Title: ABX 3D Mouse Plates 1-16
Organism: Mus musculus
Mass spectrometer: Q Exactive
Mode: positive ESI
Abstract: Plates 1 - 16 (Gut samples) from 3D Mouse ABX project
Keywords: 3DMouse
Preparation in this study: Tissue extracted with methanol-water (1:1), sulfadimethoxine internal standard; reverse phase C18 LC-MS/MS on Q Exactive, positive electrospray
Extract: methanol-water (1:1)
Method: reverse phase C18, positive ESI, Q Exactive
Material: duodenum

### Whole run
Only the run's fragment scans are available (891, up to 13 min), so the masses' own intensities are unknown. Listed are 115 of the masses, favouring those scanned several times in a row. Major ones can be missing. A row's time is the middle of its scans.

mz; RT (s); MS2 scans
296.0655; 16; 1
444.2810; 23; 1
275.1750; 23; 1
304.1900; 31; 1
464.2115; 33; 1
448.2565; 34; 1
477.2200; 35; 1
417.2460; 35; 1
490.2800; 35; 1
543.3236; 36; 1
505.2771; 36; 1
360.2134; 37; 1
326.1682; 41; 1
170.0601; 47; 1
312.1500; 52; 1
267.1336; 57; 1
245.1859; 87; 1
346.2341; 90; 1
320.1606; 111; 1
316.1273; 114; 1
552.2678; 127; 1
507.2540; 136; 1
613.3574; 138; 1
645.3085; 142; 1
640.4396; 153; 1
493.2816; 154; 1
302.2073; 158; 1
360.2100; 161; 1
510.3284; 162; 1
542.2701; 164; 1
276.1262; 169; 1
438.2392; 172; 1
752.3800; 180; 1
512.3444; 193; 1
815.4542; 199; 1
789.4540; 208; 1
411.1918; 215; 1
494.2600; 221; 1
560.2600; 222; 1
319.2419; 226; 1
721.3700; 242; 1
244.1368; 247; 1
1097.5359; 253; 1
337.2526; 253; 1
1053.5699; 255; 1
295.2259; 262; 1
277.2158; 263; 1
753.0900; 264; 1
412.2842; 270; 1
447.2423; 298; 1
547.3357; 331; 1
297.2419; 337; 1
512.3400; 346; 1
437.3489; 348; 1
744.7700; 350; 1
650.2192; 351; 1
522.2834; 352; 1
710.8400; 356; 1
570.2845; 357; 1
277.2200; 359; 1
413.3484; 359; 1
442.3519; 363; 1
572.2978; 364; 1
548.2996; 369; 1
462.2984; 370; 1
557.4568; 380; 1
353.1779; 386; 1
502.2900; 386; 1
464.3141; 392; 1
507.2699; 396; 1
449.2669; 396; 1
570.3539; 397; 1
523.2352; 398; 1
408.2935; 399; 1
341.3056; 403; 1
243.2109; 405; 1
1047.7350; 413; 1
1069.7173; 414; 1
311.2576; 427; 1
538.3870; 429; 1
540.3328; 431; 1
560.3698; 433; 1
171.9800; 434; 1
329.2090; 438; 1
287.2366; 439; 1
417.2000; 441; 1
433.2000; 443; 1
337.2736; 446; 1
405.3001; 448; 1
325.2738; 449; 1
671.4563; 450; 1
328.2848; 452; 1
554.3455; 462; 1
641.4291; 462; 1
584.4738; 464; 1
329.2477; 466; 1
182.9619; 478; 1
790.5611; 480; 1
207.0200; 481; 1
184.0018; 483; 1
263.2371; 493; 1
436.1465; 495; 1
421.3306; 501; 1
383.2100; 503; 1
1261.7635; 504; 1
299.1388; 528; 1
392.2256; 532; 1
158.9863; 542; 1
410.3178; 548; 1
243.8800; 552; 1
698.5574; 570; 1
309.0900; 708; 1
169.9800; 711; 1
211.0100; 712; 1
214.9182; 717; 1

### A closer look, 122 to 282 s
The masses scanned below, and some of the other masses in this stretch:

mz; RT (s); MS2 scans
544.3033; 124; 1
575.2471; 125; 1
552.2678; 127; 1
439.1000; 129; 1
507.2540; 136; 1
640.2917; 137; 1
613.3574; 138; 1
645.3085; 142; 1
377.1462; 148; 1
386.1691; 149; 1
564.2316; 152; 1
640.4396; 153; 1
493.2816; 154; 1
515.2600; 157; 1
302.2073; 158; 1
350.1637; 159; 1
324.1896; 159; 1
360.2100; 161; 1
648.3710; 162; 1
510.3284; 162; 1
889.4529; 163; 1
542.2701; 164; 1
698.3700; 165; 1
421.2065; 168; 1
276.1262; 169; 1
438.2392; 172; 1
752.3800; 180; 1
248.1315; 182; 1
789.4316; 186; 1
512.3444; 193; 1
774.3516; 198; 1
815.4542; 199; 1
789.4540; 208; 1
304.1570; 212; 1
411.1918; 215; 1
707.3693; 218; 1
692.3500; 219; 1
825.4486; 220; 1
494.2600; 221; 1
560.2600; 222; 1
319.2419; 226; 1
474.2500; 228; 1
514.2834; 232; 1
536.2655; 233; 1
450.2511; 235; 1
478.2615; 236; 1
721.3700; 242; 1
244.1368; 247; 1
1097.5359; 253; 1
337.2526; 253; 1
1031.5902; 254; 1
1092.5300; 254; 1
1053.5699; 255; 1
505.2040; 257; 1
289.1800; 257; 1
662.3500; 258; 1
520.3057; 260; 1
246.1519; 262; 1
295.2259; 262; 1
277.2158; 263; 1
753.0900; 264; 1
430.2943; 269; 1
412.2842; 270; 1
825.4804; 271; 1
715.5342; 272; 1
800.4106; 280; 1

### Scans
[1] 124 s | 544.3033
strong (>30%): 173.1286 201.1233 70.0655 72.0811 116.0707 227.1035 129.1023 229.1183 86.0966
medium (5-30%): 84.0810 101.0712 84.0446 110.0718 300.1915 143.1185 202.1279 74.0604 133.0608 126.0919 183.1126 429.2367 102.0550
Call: Low-mass fragments fit 173.1286 C8H17N2O2+, 143.1185 C7H15N2O+, 129.1023 C6H13N2O+, 126.0919 C7H12NO+, 116.0707 C5H10NO2+, 102.0550 C4H8NO2+, 101.0712 C4H9N2O+, 86.0966 C5H12N+, 84.0810 C5H10N+, 84.0446 C4H6NO+, 74.0604 C3H8NO+, 72.0811 C4H10N+, 70.0655 C4H8N+. Possible markers: 86.0966 (leucine or isoleucine immonium), 84.0810 (lysine or pipecolate immonium), 84.0446 (glutamate or glutamine fragment).

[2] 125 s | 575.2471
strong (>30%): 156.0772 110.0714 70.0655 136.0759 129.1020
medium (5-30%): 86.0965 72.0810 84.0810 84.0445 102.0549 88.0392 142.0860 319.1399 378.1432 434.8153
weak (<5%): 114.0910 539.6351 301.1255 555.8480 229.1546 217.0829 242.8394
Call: C26H35N6O9+; most likely C26H34N6O9 as [M+H]+. No structure assigned.
Chance of each structure for C26H34N6O9 [M+H]+:
- CC(=O)NC(C(=O)NC(CC(=O)O)C(=O)NC(Cc1ccc(O)cc1)C(=O)NC(Cc1cnc[nH]1)C(=O)O)C(C)C (in silico) (0.11)
- not listed (0.89)
Assigned peaks:
- 70.0655: C4H8N+
- 72.0810: C4H10N+
- 84.0445: C4H6NO+
- 84.0810: C5H10N+
- 86.0965: C5H12N+
- 88.0392: C3H6NO2+
- 102.0549: C4H8NO2+
- 110.0714: C5H8N3+
- 114.0910: C6H12NO+
- 129.1020: C6H13N2O+
- 136.0759: C8H10NO+
- 142.0860: C7H12NO2+
- 156.0772: C6H10N3O2+
- 229.1546: C11H21N2O3+

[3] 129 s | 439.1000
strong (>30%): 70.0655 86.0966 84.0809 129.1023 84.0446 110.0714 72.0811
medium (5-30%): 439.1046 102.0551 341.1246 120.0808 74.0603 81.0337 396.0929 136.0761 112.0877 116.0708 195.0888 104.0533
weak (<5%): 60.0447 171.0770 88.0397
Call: C17H20N4O8P+; most likely C17H19N4O8P as [M+H]+. No structure assigned. A better scan would help confirm this.
Chance of each structure:
- Cc1cc2nc3c(O)nc(=O)nc-3n(CC(O)C(O)C3COP(=O)(O)O3)c2cc1C as [M+H]+ (0.12)
- flavin mononucleotide, Cc1cc2nc3c(O)nc(=O)nc-3n(CC(O)C(O)C(O)COP(=O)(O)O)c2cc1C as [M+H-H2O]+ (0.03)
- not listed (0.85)
Assigned peaks:
- 60.0447: C2H6NO+
- 70.0655: C4H8N+
- 72.0811: C4H10N+
- 74.0603: C3H8NO+
- 81.0337: C5H5O+
- 84.0446: C4H6NO+
- 84.0809: C5H10N+
- 86.0966: C5H12N+
- 88.0397: C3H6NO2+
- 102.0551: C4H8NO2+
- 110.0714: C5H8N3+
- 112.0877: C5H10N3+
- 116.0708: C5H10NO2+
- 120.0808: C8H10N+
- 129.1023: C6H13N2O+
- 136.0761: C8H10NO+
- 171.0770: C7H11N2O3+
- 341.1246: C17H17N4O4+ (H3PO4 lost)
- 439.1046: C17H20N4O8P+ (precursor)

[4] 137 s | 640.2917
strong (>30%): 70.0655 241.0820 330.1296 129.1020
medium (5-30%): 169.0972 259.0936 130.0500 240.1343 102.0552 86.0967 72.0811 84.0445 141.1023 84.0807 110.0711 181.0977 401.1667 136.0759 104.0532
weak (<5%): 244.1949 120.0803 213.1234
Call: Low-mass fragments fit 141.1023 C7H13N2O+, 136.0759 C8H10NO+, 130.0500 C5H8NO3+, 110.0711 C5H8N3+, 102.0552 C4H8NO2+, 86.0967 C5H12N+, 84.0807 C5H10N+, 84.0445 C4H6NO+, 72.0811 C4H10N+, 70.0655 C4H8N+. Possible markers: 86.0967 (leucine or isoleucine immonium), 84.0445 (glutamate or glutamine fragment), 70.0655 (proline immonium).

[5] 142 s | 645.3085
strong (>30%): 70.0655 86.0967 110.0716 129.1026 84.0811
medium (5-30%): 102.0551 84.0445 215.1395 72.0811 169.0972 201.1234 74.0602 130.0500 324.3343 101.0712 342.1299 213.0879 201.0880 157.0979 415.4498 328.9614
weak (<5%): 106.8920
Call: Ion formula probably C27H45N6O12+. This ion alone may not settle the call.
Assigned peaks:
- 70.0655: C4H8N+
- 72.0811: C4H10N+
- 74.0602: C3H8NO+
- 84.0445: C4H6NO+
- 84.0811: C5H10N+
- 86.0967: C5H12N+
- 101.0712: C4H9N2O+
- 102.0551: C4H8NO2+
- 110.0716: C5H8N3+
- 129.1026: C6H13N2O+
- 130.0500: C5H8NO3+
- 157.0979: C7H13N2O2+
- 169.0972: C8H13N2O2+
- 201.1234: C9H17N2O3+
- 215.1395: C10H19N2O3+
- 342.1299: C14H20N3O7+

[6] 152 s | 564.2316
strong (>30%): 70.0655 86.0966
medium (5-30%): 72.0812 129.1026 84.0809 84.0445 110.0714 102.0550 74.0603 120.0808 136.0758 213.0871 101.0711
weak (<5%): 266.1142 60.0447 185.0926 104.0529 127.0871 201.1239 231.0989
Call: Low-mass fragments fit 136.0758 C8H10NO+, 129.1026 C6H13N2O+, 120.0808 C8H10N+, 110.0714 C5H8N3+, 102.0550 C4H8NO2+, 101.0711 C4H9N2O+, 86.0966 C5H12N+, 84.0809 C5H10N+, 84.0445 C4H6NO+, 74.0603 C3H8NO+, 72.0812 C4H10N+, 70.0655 C4H8N+. Possible markers: 110.0714 (histidine immonium), 86.0966 (leucine or isoleucine immonium), 84.0809 (lysine or pipecolate immonium).

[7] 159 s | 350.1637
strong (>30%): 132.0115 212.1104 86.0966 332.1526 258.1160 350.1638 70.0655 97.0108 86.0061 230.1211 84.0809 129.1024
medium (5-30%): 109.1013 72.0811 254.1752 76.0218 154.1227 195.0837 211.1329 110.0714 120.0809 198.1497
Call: C15H28NO6S+; most likely C15H27NO6S as [M+H]+. No structure assigned.
Chance of each structure for C15H27NO6S [M+H]+:
- O=C(CCCCCCCC1NC(C(=O)O)CS1)OCC(O)CO (in silico) (0.21)
- not listed (0.79)
Assigned peaks:
- 70.0655: C4H8N+
- 72.0811: C4H10N+
- 76.0218: C2H6NS+
- 84.0809: C5H10N+
- 86.0061: C3H4NS+
- 86.0966: C5H12N+
- 97.0108: C5H5S+
- 109.1013: C8H13+
- 120.0809: C8H10N+
- 132.0115: C4H6NO2S+
- 154.1227: C9H16NO+
- 198.1497: C11H20NO2+
- 211.1329: C12H19O3+
- 212.1104: C11H18NOS+
- 230.1211: C11H20NO2S+
- 254.1752: C14H24NO3+ (CH4O3S lost)
- 258.1160: C12H20NO3S+ (C3H8O3 lost)
- 332.1526: C15H26NO5S+ (H2O lost)
- 350.1638: C15H28NO6S+ (precursor)

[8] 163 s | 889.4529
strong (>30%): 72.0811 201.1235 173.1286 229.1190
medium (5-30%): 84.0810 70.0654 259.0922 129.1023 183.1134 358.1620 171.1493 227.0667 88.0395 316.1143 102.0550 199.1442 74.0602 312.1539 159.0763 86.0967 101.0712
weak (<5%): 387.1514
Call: Low-mass fragments fit 173.1286 C8H17N2O2+, 171.1493 C9H19N2O+, 159.0763 C6H11N2O3+, 129.1023 C6H13N2O+, 102.0550 C4H8NO2+, 101.0712 C4H9N2O+, 88.0395 C3H6NO2+, 86.0967 C5H12N+, 84.0810 C5H10N+, 74.0602 C3H8NO+, 72.0811 C4H10N+, 70.0654 C4H8N+. Possible markers: 84.0810 (lysine or pipecolate immonium), 70.0654 (proline immonium).

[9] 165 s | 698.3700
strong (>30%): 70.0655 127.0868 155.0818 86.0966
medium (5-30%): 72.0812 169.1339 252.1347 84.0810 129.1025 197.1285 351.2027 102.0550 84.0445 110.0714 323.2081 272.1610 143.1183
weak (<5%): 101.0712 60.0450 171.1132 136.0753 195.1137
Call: Composition C31H52N7O11+; not identified further.
Assigned peaks:
- 70.0655: C4H8N+
- 72.0812: C4H10N+
- 84.0445: C4H6NO+
- 84.0810: C5H10N+
- 86.0966: C5H12N+
- 101.0712: C4H9N2O+
- 102.0550: C4H8NO2+
- 110.0714: C5H8N3+
- 127.0868: C6H11N2O+
- 129.1025: C6H13N2O+
- 143.1183: C7H15N2O+
- 155.0818: C7H11N2O2+
- 169.1339: C9H17N2O+
- 197.1285: C10H17N2O2+
- 252.1347: C12H18N3O3+

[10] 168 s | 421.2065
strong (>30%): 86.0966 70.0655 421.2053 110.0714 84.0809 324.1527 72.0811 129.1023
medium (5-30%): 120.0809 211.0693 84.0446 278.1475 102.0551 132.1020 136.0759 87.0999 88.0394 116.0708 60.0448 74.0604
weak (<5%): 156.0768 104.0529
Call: Low-mass fragments fit 136.0759 C8H10NO+, 132.1020 C6H14NO2+, 129.1023 C6H13N2O+, 120.0809 C8H10N+, 116.0708 C5H10NO2+, 110.0714 C5H8N3+, 102.0551 C4H8NO2+, 88.0394 C3H6NO2+, 86.0966 C5H12N+, 84.0809 C5H10N+, 84.0446 C4H6NO+, 74.0604 C3H8NO+, 72.0811 C4H10N+, 70.0655 C4H8N+, 60.0448 C2H6NO+. Possible markers: 120.0809 (phenylalanine immonium), 110.0714 (histidine immonium), 86.0966 (leucine or isoleucine immonium).

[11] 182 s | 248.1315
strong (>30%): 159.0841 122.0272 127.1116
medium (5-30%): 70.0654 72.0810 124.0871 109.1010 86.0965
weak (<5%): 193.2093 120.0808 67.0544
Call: C11H22NO3S+; most likely C11H21NO3S as [M+H]+. No structure assigned.
Chance of each structure for C11H21NO3S [M+H]+:
- CCCCCC(=O)CCSCC(N)C(=O)O (in silico) (0.10)
- not listed (0.90)
Assigned peaks:
- 70.0654: C4H8N+
- 72.0810: C4H10N+
- 86.0965: C5H12N+
- 109.1010: C8H13+
- 122.0272: C3H8NO2S+
- 127.1116: C8H15O+
- 159.0841: C8H15OS+ (C3H7NO2 lost)

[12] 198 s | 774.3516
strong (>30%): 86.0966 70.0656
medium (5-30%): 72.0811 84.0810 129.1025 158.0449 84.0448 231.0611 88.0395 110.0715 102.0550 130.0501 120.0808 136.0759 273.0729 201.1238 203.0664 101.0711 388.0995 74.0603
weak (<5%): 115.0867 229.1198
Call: Low-mass fragments fit 136.0759 C8H10NO+, 130.0501 C5H8NO3+, 129.1025 C6H13N2O+, 120.0808 C8H10N+, 110.0715 C5H8N3+, 102.0550 C4H8NO2+, 101.0711 C4H9N2O+, 88.0395 C3H6NO2+, 86.0966 C5H12N+, 84.0810 C5H10N+, 84.0448 C4H6NO+, 74.0603 C3H8NO+, 72.0811 C4H10N+, 70.0656 C4H8N+. Possible markers: 86.0966 (leucine or isoleucine immonium), 84.0810 (lysine or pipecolate immonium), 70.0656 (proline immonium).

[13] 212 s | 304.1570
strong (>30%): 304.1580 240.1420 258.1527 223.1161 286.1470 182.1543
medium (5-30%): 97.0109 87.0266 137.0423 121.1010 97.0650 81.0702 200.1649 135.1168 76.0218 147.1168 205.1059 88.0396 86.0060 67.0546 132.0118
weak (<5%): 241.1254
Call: C14H26NO4S+; most likely C14H25NO4S as [M+H]+. No structure assigned.
Chance of each structure for C14H25NO4S [M+H]+:
- O=C(O)CCCCCCCCCC1NC(C(=O)O)CS1 (in silico) (0.15)
- not listed (0.85)
Assigned peaks:
- 67.0546: C5H7+
- 76.0218: C2H6NS+
- 81.0702: C6H9+
- 86.0060: C3H4NS+
- 87.0266: C4H7S+
- 88.0396: C3H6NO2+
- 97.0109: C5H5S+
- 97.0650: C6H9O+
- 121.1010: C9H13+
- 132.0118: C4H6NO2S+
- 135.1168: C10H15+
- 137.0423: C8H9S+
- 147.1168: C11H15+
- 182.1543: C11H20NO+
- 200.1649: C11H22NO2+
- 223.1161: C13H19OS+
- 240.1420: C13H22NOS+ (CH2O2 + H2O lost)
- 241.1254: C13H21O2S+ (CH5NO2 lost)
- 258.1527: C13H24NO2S+ (CH2O2 lost)
- 286.1470: C14H24NO3S+ (H2O lost)
- 304.1580: C14H26NO4S+ (precursor)

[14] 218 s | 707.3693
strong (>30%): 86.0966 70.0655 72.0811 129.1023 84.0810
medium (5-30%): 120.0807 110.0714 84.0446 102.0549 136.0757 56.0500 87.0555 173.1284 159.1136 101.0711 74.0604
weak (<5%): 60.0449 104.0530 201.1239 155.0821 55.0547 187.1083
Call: Low-mass fragments fit 136.0757 C8H10NO+, 129.1023 C6H13N2O+, 120.0807 C8H10N+, 110.0714 C5H8N3+, 102.0549 C4H8NO2+, 101.0711 C4H9N2O+, 87.0555 C3H7N2O+, 86.0966 C5H12N+, 84.0810 C5H10N+, 84.0446 C4H6NO+, 74.0604 C3H8NO+, 72.0811 C4H10N+, 70.0655 C4H8N+, 56.0500 C3H6N+. Possible markers: 120.0807 (phenylalanine immonium), 110.0714 (histidine immonium), 86.0966 (leucine or isoleucine immonium).

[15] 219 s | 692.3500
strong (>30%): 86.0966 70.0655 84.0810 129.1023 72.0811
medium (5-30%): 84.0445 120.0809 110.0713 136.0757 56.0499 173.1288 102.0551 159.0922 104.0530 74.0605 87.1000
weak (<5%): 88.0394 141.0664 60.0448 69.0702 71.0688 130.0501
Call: Low-mass fragments fit 173.1288 C8H17N2O2+, 159.0922 C10H11N2+, 136.0757 C8H10NO+, 129.1023 C6H13N2O+, 120.0809 C8H10N+, 110.0713 C5H8N3+, 102.0551 C4H8NO2+, 86.0966 C5H12N+, 84.0810 C5H10N+, 84.0445 C4H6NO+, 74.0605 C3H8NO+, 72.0811 C4H10N+, 70.0655 C4H8N+, 56.0499 C3H6N+. Possible markers: 120.0809 (phenylalanine immonium), 110.0713 (histidine immonium), 86.0966 (leucine or isoleucine immonium).

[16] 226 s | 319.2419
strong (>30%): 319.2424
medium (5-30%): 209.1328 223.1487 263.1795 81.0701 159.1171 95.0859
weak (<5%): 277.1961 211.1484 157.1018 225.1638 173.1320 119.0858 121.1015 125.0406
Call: Composition C24H31+; not identified further.
Assigned peaks:
- 81.0701: C6H9+
- 95.0859: C7H11+
- 119.0858: C9H11+
- 121.1015: C9H13+
- 157.1018: C12H13+
- 159.1171: C12H15+
- 173.1320: C13H17+
- 209.1328: C16H17+
- 211.1484: C16H19+
- 223.1487: C17H19+ (C7H12 lost)
- 225.1638: C17H21+ (C7H10 lost)
- 263.1795: C20H23+ (C4H8 lost)
- 277.1961: C21H25+ (C3H6 lost)
- 319.2424: C24H31+ (precursor)

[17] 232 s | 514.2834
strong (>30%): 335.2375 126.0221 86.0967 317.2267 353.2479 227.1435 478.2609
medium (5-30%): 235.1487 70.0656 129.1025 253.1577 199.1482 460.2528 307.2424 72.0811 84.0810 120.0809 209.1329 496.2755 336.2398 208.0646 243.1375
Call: C26H44NO7S+; most likely C26H43NO7S as [M+H]+. No structure assigned.
Chance of each structure for C26H43NO7S [M+H]+:
- 7-oxo-taurodeoxycholate, CC(CCC(=O)NCCS(=O)(=O)O)C1CCC2C3C(=O)CC4CC(O)CCC4(C)C3CC(O)C12C (0.18)
- CC(CCC(=O)NCCS(=O)(=O)O)C1CCC2C3C(=O)C(O)C4CC(O)CCC4(C)C3CCC12C (in silico) (0.04)
- CC(CCC(=O)NCCS(=O)(=O)O)C1CC(O)C2=C3CCC4CC(O)CCC4(C)C3CC(O)C21C (in silico) (0.03)
- not listed (0.75)
Assigned peaks:
- 70.0656: C4H8N+
- 72.0811: C4H10N+
- 84.0810: C5H10N+
- 86.0967: C5H12N+
- 120.0809: C8H10N+
- 126.0221: C2H8NO3S+
- 199.1482: C15H19+
- 208.0646: C7H14NO4S+
- 209.1329: C16H17+
- 227.1435: C16H19O+
- 235.1487: C18H19+
- 243.1375: C16H19O2+
- 307.2424: C23H31+
- 317.2267: C24H29+
- 335.2375: C24H31O+
- 353.2479: C24H33O2+
- 460.2528: C26H38NO4S+ (3 H2O lost)
- 478.2609: C26H40NO5S+ (2 H2O lost)
- 496.2755: C26H42NO6S+ (H2O lost)

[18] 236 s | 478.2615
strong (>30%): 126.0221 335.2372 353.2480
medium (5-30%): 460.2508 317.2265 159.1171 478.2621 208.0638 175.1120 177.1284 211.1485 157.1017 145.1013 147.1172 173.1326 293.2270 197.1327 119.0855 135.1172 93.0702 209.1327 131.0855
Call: Appears at about the same time as scan 17, and the two masses fit one molecule, C26H43NO7S, as [M+H]+ there and [M+H-2H2O]+ here. The ion is then C26H40NO5S+.
Assigned peaks:
- 93.0702: C7H9+
- 119.0855: C9H11+
- 126.0221: C2H8NO3S+
- 131.0855: C10H11+
- 135.1172: C10H15+
- 145.1013: C11H13+
- 147.1172: C11H15+
- 157.1017: C12H13+
- 159.1171: C12H15+
- 173.1326: C13H17+
- 175.1120: C12H15O+
- 177.1284: C12H17O+
- 197.1327: C15H17+
- 208.0638: C7H14NO4S+
- 209.1327: C16H17+
- 211.1485: C16H19+
- 317.2265: C24H29+
- 335.2372: C24H31O+
- 353.2480: C24H33O2+
- 460.2508: C26H38NO4S+ (H2O lost)
- 478.2621: C26H40NO5S+ (precursor)

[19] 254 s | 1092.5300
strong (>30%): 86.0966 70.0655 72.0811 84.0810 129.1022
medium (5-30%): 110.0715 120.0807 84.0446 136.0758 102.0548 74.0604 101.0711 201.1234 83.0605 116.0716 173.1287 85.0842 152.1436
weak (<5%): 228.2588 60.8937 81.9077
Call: Low-mass fragments fit 173.1287 C8H17N2O2+, 152.1436 C10H18N+, 136.0758 C8H10NO+, 129.1022 C6H13N2O+, 120.0807 C8H10N+, 110.0715 C5H8N3+, 102.0548 C4H8NO2+, 101.0711 C4H9N2O+, 86.0966 C5H12N+, 84.0810 C5H10N+, 84.0446 C4H6NO+, 83.0605 C4H7N2+, 74.0604 C3H8NO+, 72.0811 C4H10N+, 70.0655 C4H8N+. Possible markers: 136.0758 (tyrosine immonium), 120.0807 (phenylalanine immonium), 110.0715 (histidine immonium).

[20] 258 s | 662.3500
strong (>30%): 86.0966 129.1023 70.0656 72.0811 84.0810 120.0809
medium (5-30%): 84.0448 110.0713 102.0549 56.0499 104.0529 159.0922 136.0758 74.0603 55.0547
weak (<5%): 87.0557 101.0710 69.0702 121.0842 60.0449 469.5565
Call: Low-mass fragments fit 159.0922 C10H11N2+, 136.0758 C8H10NO+, 129.1023 C6H13N2O+, 120.0809 C8H10N+, 110.0713 C5H8N3+, 102.0549 C4H8NO2+, 86.0966 C5H12N+, 84.0810 C5H10N+, 84.0448 C4H6NO+, 74.0603 C3H8NO+, 72.0811 C4H10N+, 70.0656 C4H8N+, 56.0499 C3H6N+, 55.0547 C4H7+. Possible markers: 120.0809 (phenylalanine immonium), 110.0713 (histidine immonium), 86.0966 (leucine or isoleucine immonium).

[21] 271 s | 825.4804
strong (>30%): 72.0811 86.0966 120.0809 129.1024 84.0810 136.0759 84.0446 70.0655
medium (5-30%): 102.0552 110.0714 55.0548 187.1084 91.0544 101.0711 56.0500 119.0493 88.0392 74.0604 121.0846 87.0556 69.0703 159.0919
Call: Low-mass fragments fit 159.0919 C10H11N2+, 136.0759 C8H10NO+, 129.1024 C6H13N2O+, 120.0809 C8H10N+, 110.0714 C5H8N3+, 102.0552 C4H8NO2+, 101.0711 C4H9N2O+, 91.0544 C7H7+, 88.0392 C3H6NO2+, 87.0556 C3H7N2O+, 86.0966 C5H12N+, 84.0810 C5H10N+, 84.0446 C4H6NO+, 74.0604 C3H8NO+, 72.0811 C4H10N+, 70.0655 C4H8N+, 69.0703 C5H9+, 56.0500 C3H6N+, 55.0548 C4H7+. Possible markers: 136.0759 (tyrosine immonium), 120.0809 (phenylalanine immonium), 86.0966 (leucine or isoleucine immonium).

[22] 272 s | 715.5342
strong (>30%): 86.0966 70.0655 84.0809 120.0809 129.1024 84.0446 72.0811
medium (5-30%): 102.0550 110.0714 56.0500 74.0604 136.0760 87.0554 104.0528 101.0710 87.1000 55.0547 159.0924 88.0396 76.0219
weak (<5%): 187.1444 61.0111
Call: Ion formula probably C36H71N6O8+. This ion alone may not settle the call.
Assigned peaks:
- 55.0547: C4H7+
- 56.0500: C3H6N+
- 70.0655: C4H8N+
- 72.0811: C4H10N+
- 74.0604: C3H8NO+
- 84.0446: C4H6NO+
- 84.0809: C5H10N+
- 86.0966: C5H12N+
- 87.0554: C3H7N2O+
- 88.0396: C3H6NO2+
- 101.0710: C4H9N2O+
- 102.0550: C4H8NO2+
- 110.0714: C5H8N3+
- 120.0809: C8H10N+
- 129.1024: C6H13N2O+
- 136.0760: C8H10NO+
- 159.0924: C10H11N2+
- 187.1444: C9H19N2O2+

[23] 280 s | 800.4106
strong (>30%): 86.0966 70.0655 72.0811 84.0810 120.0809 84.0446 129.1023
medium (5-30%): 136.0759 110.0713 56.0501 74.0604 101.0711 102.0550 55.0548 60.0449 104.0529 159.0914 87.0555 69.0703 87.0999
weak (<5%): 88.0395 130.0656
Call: Low-mass fragments fit 159.0914 C10H11N2+, 136.0759 C8H10NO+, 129.1023 C6H13N2O+, 120.0809 C8H10N+, 110.0713 C5H8N3+, 102.0550 C4H8NO2+, 101.0711 C4H9N2O+, 87.0555 C3H7N2O+, 86.0966 C5H12N+, 84.0810 C5H10N+, 84.0446 C4H6NO+, 74.0604 C3H8NO+, 72.0811 C4H10N+, 70.0655 C4H8N+, 69.0703 C5H9+, 60.0449 C2H6NO+, 56.0501 C3H6N+, 55.0548 C4H7+. Possible markers: 136.0759 (tyrosine immonium), 120.0809 (phenylalanine immonium), 110.0713 (histidine immonium).

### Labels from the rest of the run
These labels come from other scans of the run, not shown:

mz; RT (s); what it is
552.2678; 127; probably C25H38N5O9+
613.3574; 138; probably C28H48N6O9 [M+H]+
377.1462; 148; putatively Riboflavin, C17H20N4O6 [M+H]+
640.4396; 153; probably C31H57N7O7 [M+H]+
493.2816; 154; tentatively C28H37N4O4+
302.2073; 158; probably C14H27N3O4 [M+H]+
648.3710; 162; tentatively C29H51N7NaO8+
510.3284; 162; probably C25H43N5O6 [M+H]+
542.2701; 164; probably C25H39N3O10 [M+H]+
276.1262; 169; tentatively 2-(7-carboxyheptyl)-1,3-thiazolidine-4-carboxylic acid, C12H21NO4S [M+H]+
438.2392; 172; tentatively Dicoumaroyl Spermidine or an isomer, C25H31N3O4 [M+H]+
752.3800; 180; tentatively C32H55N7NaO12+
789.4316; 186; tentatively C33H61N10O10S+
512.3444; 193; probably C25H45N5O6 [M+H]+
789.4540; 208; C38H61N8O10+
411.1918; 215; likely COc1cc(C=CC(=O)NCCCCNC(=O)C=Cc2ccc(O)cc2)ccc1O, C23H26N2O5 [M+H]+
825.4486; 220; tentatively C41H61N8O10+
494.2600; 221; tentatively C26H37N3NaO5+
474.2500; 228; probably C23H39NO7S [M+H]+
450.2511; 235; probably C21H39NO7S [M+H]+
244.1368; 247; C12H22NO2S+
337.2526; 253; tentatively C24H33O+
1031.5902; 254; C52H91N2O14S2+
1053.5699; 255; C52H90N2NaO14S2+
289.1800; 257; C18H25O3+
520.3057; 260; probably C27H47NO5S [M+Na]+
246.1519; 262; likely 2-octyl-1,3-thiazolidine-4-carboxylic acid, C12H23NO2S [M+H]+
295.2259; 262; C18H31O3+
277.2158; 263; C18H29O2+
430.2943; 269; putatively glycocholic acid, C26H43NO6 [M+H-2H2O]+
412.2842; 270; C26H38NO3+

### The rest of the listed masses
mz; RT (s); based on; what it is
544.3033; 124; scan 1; not assigned
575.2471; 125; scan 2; probably C26H34N6O9 [M+H]+
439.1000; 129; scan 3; probably C17H19N4O8P [M+H]+
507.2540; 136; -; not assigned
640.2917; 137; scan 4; not assigned
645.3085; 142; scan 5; tentatively C27H45N6O12+
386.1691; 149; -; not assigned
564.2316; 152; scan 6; not assigned
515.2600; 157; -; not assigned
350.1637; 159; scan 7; probably C15H27NO6S [M+H]+
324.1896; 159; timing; probably [M+Na]+ of the molecule that gives 302.2073 (C14H27N3O4)
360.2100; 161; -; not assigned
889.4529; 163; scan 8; not assigned
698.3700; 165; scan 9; C31H52N7O11+
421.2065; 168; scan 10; not assigned
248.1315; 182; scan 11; probably C11H21NO3S [M+H]+
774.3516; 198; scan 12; not assigned
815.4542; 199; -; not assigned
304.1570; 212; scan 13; probably C14H25NO4S [M+H]+
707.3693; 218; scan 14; not assigned
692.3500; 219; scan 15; not assigned
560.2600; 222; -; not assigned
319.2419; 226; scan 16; C24H31+
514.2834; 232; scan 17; probably C26H43NO7S [M+H]+
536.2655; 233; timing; probably [M+Na]+ of the molecule that gives 514.2834 (C26H43NO7S)
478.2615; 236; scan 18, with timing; probably [M+H-2H2O]+ of the molecule that gives 514.2834 (C26H43NO7S)
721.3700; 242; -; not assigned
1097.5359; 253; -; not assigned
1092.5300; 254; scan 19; not assigned
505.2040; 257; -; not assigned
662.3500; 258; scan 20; not assigned
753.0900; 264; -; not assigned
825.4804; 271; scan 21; not assigned
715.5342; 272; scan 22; tentatively C36H71N6O8+
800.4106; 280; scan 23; not assigned

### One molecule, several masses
- At 158 s, 2 masses probably come from one molecule, C14H27N3O4: 302.2073 [M+H]+ and 324.1896 [M+Na]+.
- At 232 s, 3 masses probably come from one molecule, C26H43NO7S: 514.2834 [M+H]+, 536.2655 [M+Na]+ and 478.2615 [M+H-2H2O]+.